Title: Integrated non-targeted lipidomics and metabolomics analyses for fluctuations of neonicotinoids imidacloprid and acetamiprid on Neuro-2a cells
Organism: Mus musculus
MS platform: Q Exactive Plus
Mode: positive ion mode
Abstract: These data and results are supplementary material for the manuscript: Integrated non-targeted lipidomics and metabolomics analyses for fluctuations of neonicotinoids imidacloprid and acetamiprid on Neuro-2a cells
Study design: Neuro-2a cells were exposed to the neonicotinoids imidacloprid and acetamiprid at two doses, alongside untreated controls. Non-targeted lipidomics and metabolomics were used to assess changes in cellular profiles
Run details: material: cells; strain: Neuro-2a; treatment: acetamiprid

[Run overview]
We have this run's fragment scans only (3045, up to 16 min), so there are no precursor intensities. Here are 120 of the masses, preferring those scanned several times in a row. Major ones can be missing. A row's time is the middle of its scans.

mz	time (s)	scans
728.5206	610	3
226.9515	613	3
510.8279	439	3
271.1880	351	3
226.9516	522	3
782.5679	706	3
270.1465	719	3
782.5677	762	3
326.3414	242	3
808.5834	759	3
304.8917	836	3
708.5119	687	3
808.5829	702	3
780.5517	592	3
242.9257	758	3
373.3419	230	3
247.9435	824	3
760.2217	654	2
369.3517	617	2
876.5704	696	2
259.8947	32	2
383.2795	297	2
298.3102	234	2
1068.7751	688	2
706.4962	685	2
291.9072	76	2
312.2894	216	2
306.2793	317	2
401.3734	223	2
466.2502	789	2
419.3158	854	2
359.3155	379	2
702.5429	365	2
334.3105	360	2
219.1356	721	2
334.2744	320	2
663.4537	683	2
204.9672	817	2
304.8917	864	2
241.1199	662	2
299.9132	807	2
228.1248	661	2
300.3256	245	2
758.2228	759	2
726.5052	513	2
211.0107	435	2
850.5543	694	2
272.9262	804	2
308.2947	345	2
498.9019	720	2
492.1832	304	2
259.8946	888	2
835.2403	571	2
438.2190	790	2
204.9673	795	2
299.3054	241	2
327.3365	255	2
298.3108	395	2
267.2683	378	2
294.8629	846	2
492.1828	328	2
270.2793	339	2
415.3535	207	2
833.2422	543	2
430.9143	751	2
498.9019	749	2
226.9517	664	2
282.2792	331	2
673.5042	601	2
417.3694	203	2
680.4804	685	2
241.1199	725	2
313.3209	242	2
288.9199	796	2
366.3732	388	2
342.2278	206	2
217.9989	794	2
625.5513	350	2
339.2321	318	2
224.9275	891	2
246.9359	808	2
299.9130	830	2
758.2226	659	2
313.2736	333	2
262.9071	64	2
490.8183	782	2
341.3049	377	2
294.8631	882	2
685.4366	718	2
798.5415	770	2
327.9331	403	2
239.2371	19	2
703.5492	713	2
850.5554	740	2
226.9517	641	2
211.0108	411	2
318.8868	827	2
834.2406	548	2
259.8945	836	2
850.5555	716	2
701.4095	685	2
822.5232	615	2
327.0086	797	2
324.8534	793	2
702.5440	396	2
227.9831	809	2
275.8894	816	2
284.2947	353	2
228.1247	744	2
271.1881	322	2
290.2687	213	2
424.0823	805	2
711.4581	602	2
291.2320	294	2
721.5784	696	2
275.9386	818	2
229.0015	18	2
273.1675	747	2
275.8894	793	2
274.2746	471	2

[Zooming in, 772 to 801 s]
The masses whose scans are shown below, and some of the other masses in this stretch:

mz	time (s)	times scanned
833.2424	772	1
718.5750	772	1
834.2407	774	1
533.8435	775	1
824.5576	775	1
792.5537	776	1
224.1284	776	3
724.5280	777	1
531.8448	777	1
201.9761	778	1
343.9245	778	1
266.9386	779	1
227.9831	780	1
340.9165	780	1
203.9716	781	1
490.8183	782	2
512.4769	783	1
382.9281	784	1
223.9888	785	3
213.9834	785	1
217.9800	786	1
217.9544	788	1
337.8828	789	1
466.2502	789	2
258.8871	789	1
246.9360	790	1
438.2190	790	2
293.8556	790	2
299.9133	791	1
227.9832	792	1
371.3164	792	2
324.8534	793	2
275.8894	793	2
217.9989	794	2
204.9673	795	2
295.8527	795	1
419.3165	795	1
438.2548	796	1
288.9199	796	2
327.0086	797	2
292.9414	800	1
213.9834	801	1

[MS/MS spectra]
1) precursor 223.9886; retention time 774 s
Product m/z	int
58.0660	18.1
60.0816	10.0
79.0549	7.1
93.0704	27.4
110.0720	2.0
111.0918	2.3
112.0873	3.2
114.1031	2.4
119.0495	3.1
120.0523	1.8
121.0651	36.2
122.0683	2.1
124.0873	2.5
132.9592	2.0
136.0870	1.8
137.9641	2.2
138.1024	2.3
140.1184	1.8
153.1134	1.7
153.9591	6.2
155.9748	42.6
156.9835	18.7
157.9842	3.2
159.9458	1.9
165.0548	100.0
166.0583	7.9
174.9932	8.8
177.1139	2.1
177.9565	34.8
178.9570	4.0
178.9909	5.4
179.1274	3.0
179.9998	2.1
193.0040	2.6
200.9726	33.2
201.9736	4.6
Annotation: Reads as inorganic or metal-containing ion. This scan alone may not settle the call.

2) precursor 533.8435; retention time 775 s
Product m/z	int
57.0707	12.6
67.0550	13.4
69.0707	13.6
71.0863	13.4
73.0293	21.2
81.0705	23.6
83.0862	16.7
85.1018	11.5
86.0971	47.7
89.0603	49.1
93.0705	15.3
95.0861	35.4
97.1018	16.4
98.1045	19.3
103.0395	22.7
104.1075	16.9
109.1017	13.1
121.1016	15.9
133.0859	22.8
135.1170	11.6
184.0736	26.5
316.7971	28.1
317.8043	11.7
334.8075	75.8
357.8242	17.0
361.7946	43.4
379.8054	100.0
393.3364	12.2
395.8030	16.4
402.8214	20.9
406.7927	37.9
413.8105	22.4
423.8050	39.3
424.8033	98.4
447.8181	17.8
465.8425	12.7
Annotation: Low-mass fragments fit 103.0395 C4H7O3+, 95.0861 C7H11+, 89.0603 C4H9O2+, 86.0971 C5H12N+, 81.0705 C6H9+. Possible markers: 89.0603 (polyethylene glycol unit). No confident formula. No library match.

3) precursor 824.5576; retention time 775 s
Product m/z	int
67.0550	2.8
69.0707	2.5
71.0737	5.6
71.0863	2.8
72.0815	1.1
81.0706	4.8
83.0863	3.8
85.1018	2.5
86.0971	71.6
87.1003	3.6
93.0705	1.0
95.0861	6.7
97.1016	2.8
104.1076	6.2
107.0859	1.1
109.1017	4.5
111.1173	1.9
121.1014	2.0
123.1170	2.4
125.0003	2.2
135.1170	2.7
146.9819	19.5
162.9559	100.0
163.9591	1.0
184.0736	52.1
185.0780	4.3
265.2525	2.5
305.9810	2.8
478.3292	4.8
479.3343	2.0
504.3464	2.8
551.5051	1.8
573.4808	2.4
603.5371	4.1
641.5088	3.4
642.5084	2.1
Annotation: Low-mass fragments fit 104.1076 C5H14NO+, 95.0861 C7H11+, 86.0971 C5H12N+. No confident formula. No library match. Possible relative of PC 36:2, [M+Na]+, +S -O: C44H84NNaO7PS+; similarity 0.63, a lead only.

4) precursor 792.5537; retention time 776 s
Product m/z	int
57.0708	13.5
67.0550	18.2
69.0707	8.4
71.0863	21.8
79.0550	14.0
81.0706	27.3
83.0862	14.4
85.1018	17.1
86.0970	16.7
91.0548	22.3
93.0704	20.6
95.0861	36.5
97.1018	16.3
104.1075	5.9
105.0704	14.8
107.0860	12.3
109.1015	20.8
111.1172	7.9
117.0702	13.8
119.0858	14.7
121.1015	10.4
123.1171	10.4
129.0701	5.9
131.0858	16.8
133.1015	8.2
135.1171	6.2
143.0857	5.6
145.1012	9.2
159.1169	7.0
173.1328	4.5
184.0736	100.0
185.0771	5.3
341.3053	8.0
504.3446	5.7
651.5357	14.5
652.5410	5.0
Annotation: Losses from the precursor: C2H8NO4P to 651.5357. Best ion formula, uncertain: C45H79NO8P+. Likely class: Glycerophospholipids.

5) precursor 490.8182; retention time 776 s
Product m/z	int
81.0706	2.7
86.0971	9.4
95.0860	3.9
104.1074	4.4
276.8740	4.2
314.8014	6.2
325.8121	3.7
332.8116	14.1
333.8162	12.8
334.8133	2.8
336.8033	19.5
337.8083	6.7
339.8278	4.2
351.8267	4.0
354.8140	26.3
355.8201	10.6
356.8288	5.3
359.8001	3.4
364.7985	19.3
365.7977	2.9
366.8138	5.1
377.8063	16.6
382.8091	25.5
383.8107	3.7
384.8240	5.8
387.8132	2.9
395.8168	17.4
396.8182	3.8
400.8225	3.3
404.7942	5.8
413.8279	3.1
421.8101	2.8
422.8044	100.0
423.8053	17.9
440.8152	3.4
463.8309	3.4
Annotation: Reads as inorganic or metal-containing ion.

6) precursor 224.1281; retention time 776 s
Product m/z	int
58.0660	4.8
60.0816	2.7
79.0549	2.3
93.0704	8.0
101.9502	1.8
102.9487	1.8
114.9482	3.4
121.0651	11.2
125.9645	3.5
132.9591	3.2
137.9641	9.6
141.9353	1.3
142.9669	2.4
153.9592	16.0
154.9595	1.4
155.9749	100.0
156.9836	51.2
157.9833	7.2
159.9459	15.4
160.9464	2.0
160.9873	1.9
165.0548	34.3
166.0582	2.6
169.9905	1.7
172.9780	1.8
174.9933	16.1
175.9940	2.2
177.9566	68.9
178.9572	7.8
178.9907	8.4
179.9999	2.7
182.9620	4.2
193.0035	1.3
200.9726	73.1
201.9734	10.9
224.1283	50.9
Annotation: Losses from the precursor: C3H9N to 165.0548. Best ion formula, uncertain: C12H18NO3+. This scan alone may not settle the call. Some main peaks are unassigned, so the spectrum may be mixed.

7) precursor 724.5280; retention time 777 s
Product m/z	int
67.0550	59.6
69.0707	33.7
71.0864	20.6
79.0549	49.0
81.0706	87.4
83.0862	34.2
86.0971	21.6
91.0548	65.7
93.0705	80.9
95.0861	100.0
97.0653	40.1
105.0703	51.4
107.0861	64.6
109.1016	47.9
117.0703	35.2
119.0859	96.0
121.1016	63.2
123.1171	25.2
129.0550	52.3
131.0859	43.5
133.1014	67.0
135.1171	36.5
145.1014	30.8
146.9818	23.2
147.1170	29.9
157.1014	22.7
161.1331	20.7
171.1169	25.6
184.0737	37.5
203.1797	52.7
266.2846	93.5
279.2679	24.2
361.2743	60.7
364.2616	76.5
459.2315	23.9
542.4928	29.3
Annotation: Ion formula C41H75NO7P+; adduct and structure open. Likely class: Glycerophospholipids.

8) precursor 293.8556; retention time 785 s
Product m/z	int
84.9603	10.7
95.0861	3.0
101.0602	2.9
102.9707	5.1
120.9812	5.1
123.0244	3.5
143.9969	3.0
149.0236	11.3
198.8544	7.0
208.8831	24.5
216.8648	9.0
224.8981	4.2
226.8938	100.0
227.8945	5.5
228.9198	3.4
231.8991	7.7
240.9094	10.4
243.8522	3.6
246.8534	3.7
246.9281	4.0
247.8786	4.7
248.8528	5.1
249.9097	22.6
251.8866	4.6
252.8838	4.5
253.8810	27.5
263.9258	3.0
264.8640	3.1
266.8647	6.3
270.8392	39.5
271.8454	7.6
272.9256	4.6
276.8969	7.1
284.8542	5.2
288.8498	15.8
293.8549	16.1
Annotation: Reads as inorganic or metal-containing ion.

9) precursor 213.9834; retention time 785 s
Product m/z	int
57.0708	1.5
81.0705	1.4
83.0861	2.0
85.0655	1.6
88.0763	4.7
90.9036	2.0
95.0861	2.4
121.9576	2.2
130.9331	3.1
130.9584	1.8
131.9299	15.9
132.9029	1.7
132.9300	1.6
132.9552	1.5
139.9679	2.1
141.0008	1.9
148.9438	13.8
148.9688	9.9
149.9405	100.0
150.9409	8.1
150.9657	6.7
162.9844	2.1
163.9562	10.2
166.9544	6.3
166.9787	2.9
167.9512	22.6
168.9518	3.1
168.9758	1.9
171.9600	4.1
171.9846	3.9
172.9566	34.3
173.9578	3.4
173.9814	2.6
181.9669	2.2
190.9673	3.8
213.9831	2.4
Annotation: Reads as inorganic or metal-containing ion.

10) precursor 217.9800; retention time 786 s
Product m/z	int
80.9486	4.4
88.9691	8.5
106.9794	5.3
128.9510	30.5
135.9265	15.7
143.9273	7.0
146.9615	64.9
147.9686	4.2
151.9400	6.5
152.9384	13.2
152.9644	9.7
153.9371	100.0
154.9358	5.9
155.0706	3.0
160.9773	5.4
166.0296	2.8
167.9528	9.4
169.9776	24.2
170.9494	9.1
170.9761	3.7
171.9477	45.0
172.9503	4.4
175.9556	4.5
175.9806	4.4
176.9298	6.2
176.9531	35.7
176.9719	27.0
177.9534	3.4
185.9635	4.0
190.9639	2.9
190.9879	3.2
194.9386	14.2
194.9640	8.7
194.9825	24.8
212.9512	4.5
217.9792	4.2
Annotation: Reads as inorganic or metal-containing ion.

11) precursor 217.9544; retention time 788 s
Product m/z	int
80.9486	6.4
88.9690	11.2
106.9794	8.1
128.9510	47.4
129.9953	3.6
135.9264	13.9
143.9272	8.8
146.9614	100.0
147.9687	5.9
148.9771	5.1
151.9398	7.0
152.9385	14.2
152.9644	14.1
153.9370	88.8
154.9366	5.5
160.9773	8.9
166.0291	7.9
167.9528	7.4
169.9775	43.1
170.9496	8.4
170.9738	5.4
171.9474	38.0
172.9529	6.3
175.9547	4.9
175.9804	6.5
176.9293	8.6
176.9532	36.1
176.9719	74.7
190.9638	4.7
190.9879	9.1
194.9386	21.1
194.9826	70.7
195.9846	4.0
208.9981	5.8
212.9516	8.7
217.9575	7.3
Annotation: Reads as inorganic or metal-containing ion.

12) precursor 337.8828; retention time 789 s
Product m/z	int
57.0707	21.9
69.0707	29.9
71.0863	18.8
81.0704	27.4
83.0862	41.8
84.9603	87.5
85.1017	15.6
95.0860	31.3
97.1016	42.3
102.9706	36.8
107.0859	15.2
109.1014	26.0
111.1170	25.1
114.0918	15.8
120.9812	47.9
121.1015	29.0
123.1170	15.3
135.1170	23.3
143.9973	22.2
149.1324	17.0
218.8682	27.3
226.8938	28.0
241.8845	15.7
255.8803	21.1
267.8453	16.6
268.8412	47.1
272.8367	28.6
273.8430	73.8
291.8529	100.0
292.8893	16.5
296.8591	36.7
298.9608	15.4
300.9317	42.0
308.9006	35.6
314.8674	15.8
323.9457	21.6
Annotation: Low-mass fragments fit 121.1015 C9H13+, 97.1016 C7H13+, 95.0860 C7H11+, 83.0862 C6H11+, 69.0707 C5H9+. No confident formula. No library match.

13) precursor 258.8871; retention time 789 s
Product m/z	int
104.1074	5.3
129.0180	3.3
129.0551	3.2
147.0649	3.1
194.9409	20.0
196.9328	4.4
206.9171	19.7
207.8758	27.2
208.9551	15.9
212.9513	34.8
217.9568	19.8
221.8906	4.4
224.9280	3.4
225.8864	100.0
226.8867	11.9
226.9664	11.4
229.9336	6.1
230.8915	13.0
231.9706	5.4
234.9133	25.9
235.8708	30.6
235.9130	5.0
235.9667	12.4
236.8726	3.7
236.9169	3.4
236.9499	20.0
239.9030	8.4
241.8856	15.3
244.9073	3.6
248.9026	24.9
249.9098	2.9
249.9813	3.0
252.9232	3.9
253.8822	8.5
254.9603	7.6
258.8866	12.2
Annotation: Reads as inorganic or metal-containing ion.

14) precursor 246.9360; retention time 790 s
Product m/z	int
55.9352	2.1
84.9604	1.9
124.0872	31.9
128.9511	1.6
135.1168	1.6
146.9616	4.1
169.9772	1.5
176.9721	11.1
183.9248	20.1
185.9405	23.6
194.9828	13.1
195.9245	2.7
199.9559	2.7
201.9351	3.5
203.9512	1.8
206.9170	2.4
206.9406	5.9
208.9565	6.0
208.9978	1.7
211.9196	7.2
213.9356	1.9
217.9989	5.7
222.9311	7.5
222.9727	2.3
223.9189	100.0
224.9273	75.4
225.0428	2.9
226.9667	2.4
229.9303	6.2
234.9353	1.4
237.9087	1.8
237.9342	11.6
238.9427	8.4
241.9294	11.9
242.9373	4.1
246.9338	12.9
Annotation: Reads as inorganic or metal-containing ion.

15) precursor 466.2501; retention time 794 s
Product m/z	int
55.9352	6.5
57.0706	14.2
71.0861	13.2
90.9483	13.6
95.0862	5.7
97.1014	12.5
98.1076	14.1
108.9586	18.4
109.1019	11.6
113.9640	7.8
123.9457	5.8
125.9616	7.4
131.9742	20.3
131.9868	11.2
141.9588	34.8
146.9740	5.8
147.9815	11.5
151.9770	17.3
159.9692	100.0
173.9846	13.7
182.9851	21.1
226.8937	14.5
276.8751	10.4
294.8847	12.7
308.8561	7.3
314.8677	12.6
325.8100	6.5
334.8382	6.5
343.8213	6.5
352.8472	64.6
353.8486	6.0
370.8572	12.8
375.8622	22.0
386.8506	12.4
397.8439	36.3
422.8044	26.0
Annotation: Low-mass fragments fit 109.1019 C8H13+, 97.1014 C7H13+, 95.0862 C7H11+, 71.0861 C5H11+, 57.0706 C4H9+. No confident formula. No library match.

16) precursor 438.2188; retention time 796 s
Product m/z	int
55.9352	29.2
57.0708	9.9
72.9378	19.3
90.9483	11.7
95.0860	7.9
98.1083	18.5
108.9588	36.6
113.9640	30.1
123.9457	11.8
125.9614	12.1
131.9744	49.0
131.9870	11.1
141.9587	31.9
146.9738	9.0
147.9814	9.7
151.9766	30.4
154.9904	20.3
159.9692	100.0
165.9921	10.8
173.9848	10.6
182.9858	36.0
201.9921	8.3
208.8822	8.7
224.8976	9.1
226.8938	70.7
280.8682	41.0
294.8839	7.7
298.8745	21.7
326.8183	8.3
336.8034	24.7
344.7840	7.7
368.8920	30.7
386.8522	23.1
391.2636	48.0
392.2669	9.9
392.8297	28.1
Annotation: Low-mass fragments fit 95.0860 C7H11+. No confident formula. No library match.

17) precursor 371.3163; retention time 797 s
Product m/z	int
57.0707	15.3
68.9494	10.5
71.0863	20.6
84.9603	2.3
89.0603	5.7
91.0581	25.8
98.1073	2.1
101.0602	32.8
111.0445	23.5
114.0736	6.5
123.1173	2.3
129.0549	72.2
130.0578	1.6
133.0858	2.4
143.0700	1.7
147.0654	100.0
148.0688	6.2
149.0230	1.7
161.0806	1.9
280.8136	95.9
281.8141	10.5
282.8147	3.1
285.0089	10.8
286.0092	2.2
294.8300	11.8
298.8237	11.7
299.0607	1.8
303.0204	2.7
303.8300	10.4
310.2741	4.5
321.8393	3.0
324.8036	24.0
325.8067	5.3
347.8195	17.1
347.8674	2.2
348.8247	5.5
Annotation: Ion formula C22H43O4+; adduct and structure open.

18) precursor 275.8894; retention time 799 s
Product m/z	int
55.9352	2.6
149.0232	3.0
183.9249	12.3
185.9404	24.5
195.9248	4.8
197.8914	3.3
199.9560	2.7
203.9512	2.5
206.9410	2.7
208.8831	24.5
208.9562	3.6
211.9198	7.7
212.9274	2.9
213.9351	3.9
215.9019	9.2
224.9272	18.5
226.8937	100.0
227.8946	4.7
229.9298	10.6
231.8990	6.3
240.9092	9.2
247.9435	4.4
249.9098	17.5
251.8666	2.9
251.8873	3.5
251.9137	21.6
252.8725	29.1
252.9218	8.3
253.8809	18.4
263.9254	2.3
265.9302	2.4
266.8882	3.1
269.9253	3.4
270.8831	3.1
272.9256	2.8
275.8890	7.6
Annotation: Reads as inorganic or metal-containing ion.

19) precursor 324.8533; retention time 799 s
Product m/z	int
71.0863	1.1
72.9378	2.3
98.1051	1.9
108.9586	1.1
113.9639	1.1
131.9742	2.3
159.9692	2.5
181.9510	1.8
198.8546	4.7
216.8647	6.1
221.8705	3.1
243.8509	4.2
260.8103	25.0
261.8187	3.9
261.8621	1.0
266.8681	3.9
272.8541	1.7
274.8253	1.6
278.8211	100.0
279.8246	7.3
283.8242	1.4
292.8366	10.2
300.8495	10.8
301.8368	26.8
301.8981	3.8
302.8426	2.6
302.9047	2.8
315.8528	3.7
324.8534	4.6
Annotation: Reads as inorganic or metal-containing ion.

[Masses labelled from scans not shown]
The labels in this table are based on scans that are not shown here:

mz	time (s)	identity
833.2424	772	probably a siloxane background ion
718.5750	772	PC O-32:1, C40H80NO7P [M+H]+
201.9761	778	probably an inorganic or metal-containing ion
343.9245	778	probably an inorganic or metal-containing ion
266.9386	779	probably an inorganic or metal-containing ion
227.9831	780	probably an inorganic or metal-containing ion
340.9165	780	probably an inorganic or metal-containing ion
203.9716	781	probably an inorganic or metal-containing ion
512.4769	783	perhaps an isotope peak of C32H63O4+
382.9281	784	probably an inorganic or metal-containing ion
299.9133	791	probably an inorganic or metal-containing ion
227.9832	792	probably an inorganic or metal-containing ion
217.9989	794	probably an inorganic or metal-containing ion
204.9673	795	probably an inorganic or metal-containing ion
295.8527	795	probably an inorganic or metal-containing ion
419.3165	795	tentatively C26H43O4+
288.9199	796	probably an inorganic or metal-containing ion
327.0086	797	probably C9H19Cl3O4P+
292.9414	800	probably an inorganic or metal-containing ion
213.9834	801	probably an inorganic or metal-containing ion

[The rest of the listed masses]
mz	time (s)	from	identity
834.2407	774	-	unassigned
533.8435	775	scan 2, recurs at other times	unassigned (perhaps background, or a peak's tail)
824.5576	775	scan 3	unassigned
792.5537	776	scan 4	tentatively C45H79NO8P+
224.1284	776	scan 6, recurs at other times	tentatively C12H18NO3+ (the spectrum may be mixed) (perhaps background, or a peak's tail)
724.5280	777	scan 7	C41H75NO7P+
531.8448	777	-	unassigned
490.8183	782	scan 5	probably an inorganic or metal-containing ion
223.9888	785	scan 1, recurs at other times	probably an inorganic or metal-containing ion (perhaps background, or a peak's tail)
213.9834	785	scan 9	probably an inorganic or metal-containing ion
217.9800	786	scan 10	probably an inorganic or metal-containing ion
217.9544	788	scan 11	probably an inorganic or metal-containing ion
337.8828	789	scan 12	unassigned
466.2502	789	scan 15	unassigned
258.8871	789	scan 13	probably an inorganic or metal-containing ion
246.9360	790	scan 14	probably an inorganic or metal-containing ion
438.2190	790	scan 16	unassigned
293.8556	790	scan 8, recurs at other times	probably an inorganic or metal-containing ion (perhaps background, or a peak's tail)
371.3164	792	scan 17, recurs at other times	C22H43O4+ (perhaps background, or a peak's tail)
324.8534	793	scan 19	probably an inorganic or metal-containing ion
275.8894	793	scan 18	probably an inorganic or metal-containing ion
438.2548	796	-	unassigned